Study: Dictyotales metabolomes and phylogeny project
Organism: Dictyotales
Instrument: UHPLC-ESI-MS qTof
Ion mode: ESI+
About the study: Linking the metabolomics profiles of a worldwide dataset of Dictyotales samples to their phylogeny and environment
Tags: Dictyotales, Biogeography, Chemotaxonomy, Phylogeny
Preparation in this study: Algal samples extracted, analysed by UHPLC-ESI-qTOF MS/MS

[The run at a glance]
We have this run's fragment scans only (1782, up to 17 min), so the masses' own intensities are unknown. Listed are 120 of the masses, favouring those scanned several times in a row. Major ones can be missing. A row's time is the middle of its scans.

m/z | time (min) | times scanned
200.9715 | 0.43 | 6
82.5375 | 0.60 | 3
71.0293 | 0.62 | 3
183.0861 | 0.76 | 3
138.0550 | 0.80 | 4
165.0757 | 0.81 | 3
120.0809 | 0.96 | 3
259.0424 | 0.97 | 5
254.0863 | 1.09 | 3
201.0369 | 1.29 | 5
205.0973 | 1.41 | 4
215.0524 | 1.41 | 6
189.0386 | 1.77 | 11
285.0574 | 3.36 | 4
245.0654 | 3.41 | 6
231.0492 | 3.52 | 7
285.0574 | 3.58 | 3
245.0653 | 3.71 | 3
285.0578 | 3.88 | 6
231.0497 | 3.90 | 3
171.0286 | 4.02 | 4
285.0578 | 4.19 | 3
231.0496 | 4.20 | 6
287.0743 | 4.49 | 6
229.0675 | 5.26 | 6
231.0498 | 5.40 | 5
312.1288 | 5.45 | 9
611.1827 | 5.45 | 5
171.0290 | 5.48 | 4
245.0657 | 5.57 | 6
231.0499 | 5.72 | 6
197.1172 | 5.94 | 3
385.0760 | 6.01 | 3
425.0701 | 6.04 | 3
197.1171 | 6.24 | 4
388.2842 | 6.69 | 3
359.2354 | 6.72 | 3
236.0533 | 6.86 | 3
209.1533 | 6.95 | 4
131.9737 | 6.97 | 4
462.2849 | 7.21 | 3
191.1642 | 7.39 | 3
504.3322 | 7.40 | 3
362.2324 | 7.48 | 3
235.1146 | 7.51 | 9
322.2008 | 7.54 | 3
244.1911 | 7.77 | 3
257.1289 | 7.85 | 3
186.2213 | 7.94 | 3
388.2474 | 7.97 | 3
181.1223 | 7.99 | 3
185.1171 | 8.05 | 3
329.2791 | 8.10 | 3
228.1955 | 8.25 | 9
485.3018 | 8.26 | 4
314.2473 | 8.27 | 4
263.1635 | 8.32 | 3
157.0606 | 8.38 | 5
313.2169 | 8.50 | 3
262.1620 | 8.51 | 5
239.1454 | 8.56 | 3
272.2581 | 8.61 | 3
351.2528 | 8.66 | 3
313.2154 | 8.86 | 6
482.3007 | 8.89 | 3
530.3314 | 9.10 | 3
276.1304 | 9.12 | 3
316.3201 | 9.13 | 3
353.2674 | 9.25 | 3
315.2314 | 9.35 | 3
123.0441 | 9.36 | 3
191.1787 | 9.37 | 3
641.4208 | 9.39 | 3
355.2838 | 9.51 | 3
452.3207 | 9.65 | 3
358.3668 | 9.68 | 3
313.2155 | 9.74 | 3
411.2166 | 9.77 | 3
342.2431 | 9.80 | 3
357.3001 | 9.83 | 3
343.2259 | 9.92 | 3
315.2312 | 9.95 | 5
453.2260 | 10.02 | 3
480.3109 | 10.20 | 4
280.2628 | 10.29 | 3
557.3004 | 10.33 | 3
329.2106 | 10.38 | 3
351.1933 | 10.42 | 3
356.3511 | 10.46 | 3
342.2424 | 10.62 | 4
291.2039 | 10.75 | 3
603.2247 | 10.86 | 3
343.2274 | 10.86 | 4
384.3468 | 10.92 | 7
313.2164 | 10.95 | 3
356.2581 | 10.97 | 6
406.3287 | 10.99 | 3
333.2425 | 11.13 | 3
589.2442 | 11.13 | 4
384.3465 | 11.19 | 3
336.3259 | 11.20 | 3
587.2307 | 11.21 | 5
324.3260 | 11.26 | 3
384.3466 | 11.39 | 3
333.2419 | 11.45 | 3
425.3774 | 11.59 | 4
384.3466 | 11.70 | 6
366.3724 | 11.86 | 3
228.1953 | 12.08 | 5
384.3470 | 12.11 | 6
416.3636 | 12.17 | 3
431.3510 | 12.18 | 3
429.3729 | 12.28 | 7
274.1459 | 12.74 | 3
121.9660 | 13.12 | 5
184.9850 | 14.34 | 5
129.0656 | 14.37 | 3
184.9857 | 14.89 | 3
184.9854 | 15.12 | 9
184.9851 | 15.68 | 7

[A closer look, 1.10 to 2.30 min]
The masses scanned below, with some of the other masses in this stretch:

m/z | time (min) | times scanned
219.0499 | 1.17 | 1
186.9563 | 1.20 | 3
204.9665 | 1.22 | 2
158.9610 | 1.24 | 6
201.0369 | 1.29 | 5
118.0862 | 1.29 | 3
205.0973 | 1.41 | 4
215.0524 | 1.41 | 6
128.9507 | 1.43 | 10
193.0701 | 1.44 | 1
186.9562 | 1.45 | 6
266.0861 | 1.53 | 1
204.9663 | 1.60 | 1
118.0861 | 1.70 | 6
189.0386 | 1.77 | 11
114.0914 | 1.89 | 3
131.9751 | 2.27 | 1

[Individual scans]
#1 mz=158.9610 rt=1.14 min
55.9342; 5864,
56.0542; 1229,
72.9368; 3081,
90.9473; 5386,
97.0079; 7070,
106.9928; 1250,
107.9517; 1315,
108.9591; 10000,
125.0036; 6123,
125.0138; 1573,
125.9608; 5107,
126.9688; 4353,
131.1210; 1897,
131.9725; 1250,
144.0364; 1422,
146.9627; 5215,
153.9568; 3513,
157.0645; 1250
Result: Reads as inorganic or metal-containing ion.

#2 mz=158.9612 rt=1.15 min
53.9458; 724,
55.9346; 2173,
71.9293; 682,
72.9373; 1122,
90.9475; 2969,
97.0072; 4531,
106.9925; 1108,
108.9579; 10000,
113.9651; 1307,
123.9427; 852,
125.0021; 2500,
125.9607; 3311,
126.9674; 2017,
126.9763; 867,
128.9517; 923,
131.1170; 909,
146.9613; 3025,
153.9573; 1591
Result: Reads as inorganic or metal-containing ion.

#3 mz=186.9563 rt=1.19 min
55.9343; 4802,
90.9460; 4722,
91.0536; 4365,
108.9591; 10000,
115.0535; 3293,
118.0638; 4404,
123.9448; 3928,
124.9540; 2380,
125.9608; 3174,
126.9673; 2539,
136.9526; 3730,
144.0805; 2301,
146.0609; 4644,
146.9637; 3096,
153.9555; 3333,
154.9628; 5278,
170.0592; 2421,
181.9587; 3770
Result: Reads as inorganic or metal-containing ion.

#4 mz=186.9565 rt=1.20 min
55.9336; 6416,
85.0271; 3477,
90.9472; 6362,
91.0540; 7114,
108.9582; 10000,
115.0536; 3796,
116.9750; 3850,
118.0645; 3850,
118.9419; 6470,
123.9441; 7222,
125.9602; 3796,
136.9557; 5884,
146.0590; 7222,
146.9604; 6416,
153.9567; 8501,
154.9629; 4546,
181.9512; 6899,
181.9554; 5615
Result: Reads as inorganic or metal-containing ion.

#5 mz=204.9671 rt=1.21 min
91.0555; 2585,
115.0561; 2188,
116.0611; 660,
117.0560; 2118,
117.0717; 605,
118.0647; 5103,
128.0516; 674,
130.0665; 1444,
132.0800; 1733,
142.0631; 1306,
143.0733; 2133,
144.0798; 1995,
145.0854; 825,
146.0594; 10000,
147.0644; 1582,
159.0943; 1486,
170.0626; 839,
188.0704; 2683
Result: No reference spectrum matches. No confident formula.

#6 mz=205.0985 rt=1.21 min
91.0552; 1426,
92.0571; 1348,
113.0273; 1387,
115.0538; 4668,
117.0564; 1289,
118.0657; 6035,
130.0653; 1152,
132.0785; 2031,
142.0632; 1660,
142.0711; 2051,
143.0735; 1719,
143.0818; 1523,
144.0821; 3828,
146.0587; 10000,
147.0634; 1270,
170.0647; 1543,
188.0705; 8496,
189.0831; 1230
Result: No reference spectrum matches. No confident formula. Low-mass fragments fit 130.0653 C9H8N+, 118.0657 C8H8N+, 115.0538 C9H7+.

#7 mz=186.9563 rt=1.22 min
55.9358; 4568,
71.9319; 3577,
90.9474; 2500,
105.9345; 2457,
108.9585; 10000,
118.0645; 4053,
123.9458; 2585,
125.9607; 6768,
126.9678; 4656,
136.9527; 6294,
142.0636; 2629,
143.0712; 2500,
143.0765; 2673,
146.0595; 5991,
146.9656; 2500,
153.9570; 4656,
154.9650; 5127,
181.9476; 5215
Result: Reads as inorganic or metal-containing ion.

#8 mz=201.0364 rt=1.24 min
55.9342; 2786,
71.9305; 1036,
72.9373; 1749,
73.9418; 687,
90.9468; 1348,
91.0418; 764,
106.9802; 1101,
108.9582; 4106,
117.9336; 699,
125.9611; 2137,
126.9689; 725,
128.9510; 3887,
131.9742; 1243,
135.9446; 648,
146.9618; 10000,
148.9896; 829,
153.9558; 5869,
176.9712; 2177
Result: Reads as inorganic or metal-containing ion.

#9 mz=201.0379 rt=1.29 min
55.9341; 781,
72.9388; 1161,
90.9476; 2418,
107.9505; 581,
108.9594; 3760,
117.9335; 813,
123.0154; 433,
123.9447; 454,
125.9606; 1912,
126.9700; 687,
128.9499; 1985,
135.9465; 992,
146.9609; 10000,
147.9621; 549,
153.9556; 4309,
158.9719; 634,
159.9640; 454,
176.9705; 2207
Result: Reads as inorganic or metal-containing ion.

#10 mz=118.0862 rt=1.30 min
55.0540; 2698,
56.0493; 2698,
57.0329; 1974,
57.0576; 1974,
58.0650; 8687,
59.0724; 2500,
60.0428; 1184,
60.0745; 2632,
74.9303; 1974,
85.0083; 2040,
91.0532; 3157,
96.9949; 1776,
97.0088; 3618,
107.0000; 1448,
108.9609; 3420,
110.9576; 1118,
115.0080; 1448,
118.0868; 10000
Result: Composition C5H12NO2+; not identified further.

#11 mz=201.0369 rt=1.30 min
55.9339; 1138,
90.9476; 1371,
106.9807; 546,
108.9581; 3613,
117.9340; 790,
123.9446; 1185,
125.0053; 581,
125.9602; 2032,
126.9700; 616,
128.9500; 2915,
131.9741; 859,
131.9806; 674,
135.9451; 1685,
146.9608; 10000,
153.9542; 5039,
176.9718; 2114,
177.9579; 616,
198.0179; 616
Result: Reads as inorganic or metal-containing ion.

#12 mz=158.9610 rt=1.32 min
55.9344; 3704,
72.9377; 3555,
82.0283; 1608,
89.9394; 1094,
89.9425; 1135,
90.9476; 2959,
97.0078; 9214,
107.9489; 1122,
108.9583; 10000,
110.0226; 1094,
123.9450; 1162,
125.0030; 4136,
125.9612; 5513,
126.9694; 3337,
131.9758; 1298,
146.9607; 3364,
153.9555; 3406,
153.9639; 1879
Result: Reads as inorganic or metal-containing ion.

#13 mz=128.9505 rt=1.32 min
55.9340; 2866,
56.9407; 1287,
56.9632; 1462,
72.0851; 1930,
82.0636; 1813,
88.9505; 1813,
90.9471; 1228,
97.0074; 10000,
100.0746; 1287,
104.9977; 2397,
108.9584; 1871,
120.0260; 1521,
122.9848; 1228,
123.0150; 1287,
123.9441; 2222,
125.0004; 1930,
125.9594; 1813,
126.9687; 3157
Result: Best ion formula, uncertain: C2H3Cl2O2+. A better scan would help confirm this. Much of the strong signal is not assigned to this ion.

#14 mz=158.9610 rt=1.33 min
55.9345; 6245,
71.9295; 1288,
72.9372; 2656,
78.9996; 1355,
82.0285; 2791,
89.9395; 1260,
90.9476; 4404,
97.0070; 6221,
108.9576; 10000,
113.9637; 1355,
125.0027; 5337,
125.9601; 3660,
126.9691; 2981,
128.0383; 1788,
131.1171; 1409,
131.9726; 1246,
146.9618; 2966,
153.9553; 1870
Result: Reads as inorganic or metal-containing ion.

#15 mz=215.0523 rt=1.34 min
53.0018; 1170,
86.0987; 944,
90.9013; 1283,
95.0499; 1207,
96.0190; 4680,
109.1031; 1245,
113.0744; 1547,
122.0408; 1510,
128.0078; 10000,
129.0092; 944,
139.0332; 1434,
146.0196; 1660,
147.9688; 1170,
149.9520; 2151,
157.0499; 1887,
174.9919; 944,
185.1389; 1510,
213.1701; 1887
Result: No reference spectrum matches. No confident formula. Low-mass fragments fit 96.0190 C3H2N3O+.

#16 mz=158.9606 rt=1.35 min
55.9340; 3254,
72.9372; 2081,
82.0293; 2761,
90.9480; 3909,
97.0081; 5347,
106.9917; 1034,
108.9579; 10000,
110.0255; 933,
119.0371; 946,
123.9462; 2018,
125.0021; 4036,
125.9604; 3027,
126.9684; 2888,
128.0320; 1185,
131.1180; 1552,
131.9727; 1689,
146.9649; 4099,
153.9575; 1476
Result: Reads as inorganic or metal-containing ion.

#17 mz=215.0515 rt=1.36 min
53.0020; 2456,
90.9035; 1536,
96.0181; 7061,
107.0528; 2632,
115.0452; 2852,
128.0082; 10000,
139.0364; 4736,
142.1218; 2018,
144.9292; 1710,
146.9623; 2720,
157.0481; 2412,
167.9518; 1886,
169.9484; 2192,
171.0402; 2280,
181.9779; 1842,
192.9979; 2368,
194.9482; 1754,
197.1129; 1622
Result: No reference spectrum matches. No confident formula.

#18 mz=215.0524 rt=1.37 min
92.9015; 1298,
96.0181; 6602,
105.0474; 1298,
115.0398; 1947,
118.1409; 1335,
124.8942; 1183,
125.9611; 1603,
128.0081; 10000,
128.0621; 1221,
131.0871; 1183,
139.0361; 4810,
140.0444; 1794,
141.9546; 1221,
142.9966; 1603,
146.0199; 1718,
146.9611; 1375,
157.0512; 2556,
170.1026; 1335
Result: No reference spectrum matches. No confident formula. Low-mass fragments fit 142.9966 C5H3O5+, 115.0398 C5H7O3+.

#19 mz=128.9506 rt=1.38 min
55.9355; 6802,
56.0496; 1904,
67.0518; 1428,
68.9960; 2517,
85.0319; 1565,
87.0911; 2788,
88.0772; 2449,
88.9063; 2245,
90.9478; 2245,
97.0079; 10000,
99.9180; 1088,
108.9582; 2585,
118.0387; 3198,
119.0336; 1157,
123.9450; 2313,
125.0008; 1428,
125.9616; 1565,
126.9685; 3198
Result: Best ion formula, uncertain: C2H3Cl2O2+. A better scan would help confirm this. Much of the strong signal is not assigned to this ion.

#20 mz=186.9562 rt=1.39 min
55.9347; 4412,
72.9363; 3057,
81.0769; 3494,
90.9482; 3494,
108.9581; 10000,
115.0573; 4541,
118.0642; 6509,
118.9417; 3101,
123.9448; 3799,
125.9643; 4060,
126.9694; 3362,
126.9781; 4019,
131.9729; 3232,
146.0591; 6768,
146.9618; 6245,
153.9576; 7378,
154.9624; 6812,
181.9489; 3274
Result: Reads as inorganic or metal-containing ion.

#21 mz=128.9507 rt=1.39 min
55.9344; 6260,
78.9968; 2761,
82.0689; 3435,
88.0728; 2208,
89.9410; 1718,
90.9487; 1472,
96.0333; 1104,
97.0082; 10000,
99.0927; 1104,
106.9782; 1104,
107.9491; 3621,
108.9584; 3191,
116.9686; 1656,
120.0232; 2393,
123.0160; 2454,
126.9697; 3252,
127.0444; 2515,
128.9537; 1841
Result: Best ion formula, uncertain: C2H3Cl2O2+. A better scan would help confirm this. Much of the strong signal is not assigned to this ion.

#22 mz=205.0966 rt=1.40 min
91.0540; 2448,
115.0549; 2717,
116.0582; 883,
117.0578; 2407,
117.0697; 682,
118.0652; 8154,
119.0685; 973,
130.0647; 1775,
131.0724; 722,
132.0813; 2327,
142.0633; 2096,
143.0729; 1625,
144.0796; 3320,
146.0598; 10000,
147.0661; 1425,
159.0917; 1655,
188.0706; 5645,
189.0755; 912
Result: Neutral formula C11H12N2O2 ([M+H]+); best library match Tryptophan, SMILES NC(Cc1c[nH]c2ccccc12)C(=O)O.
Fragment ions: 91.0540 = C7H7+; 115.0549 = C9H7+ (loss of C2H6N2O2); 117.0578 = C8H7N+•; 118.0652 = C8H8N+ (piece *c1c[nH]c2ccccc12); 130.0647 = C9H8N+ indolylmethyl (quinolinium); 132.0813 = C9H10N+ (piece *Cc1c[nH]c2ccccc12); 143.0729 = C10H9N+•; 146.0598 = C9H8NO+ (loss of C2H5NO); 159.0917 = C10H11N2+ tryptophan immonium; 188.0706 = C11H10NO2+ (loss of NH3)

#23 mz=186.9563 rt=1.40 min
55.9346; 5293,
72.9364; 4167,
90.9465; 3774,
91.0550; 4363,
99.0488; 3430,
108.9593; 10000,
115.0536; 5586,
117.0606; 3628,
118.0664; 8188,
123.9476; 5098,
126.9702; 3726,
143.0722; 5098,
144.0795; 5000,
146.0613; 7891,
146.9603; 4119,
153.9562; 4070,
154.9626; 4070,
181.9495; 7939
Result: Reads as inorganic or metal-containing ion. A better scan would help confirm this.

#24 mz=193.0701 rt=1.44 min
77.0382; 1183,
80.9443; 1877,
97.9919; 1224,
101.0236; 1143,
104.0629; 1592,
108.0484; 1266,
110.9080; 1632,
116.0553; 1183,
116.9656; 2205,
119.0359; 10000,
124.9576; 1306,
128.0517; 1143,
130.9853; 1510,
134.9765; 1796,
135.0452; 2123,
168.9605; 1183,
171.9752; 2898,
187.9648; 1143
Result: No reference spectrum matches. No confident formula. Low-mass fragments fit 101.0236 C4H5O3+.

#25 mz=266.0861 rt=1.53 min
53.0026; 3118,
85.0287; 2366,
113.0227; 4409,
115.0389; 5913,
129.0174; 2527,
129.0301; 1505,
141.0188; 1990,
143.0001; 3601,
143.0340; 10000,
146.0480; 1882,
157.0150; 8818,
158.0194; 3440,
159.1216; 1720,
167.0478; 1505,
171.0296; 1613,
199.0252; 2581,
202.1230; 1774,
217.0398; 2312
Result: Best ion formula, uncertain: C9H16NO8+.

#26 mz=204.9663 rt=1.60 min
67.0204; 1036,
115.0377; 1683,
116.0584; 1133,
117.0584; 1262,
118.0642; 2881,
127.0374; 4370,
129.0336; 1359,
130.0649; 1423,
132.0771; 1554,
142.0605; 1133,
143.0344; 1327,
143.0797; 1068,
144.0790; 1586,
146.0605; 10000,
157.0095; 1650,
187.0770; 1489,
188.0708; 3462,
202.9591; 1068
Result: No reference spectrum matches. No confident formula.

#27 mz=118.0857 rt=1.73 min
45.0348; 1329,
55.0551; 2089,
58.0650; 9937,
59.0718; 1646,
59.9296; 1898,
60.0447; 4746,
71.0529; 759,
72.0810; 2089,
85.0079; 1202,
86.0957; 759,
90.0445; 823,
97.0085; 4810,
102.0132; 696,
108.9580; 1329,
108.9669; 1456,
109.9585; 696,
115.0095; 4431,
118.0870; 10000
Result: Composition C5H12NO2+; not identified further.
Fragment ions: 55.0551 = C4H7+ (loss of CH5NO2); 58.0650 = C3H8N+ (loss of C2H4O2); 60.0447 = C2H6NO+ (loss of C3H6O); 72.0810 = C4H10N+ (loss of CH2O2); 118.0870 = C5H12NO2+ (precursor)

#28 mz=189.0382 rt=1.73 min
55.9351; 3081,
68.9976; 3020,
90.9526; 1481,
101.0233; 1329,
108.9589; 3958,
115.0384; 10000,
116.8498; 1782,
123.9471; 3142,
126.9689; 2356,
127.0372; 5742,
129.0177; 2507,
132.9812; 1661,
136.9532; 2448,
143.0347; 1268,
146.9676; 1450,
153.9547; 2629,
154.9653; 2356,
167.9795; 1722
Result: Reads as inorganic or metal-containing ion.

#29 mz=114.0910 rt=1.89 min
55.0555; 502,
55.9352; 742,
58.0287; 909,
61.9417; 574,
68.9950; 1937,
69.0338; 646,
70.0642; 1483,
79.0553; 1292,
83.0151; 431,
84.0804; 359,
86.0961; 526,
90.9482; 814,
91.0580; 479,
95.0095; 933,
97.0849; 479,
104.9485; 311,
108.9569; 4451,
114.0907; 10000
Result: Ion C6H12NO+, likely [M+H]+ of C6H11NO; structure open.

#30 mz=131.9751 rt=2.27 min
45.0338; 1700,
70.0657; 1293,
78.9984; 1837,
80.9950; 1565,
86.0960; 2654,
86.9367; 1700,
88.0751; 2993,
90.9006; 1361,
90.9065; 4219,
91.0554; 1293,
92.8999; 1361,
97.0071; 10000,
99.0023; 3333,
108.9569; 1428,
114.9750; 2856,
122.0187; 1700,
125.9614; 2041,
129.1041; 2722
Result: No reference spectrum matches. No confident formula.

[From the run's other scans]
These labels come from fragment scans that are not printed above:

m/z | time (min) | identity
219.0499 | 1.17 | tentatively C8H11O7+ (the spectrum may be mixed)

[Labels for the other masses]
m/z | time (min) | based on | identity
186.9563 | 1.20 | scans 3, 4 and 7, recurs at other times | probably an inorganic or metal-containing ion (perhaps background, or a peak's tail)
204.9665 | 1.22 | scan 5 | unknown
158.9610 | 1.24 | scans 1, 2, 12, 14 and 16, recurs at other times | probably an inorganic or metal-containing ion (perhaps background, or a peak's tail)
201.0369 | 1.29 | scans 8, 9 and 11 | probably an inorganic or metal-containing ion
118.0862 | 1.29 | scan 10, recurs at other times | probably C5H12NO2+ (perhaps background, or a peak's tail)
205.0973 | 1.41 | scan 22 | putatively Tryptophan, C11H12N2O2 [M+H]+
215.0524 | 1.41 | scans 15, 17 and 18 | unknown
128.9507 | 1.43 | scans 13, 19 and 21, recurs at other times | tentatively C2H3Cl2O2+ (the spectrum may be mixed) (perhaps background, or a peak's tail)
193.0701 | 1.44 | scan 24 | unknown
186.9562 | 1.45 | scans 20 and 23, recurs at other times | probably an inorganic or metal-containing ion (perhaps background, or a peak's tail)
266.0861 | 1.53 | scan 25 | tentatively C9H16NO8+
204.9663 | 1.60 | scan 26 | unknown
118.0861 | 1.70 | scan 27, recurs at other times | C5H12NO2+ (perhaps background, or a peak's tail)
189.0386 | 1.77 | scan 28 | probably an inorganic or metal-containing ion
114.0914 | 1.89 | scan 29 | probably C6H11NO [M+H]+
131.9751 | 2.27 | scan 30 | unknown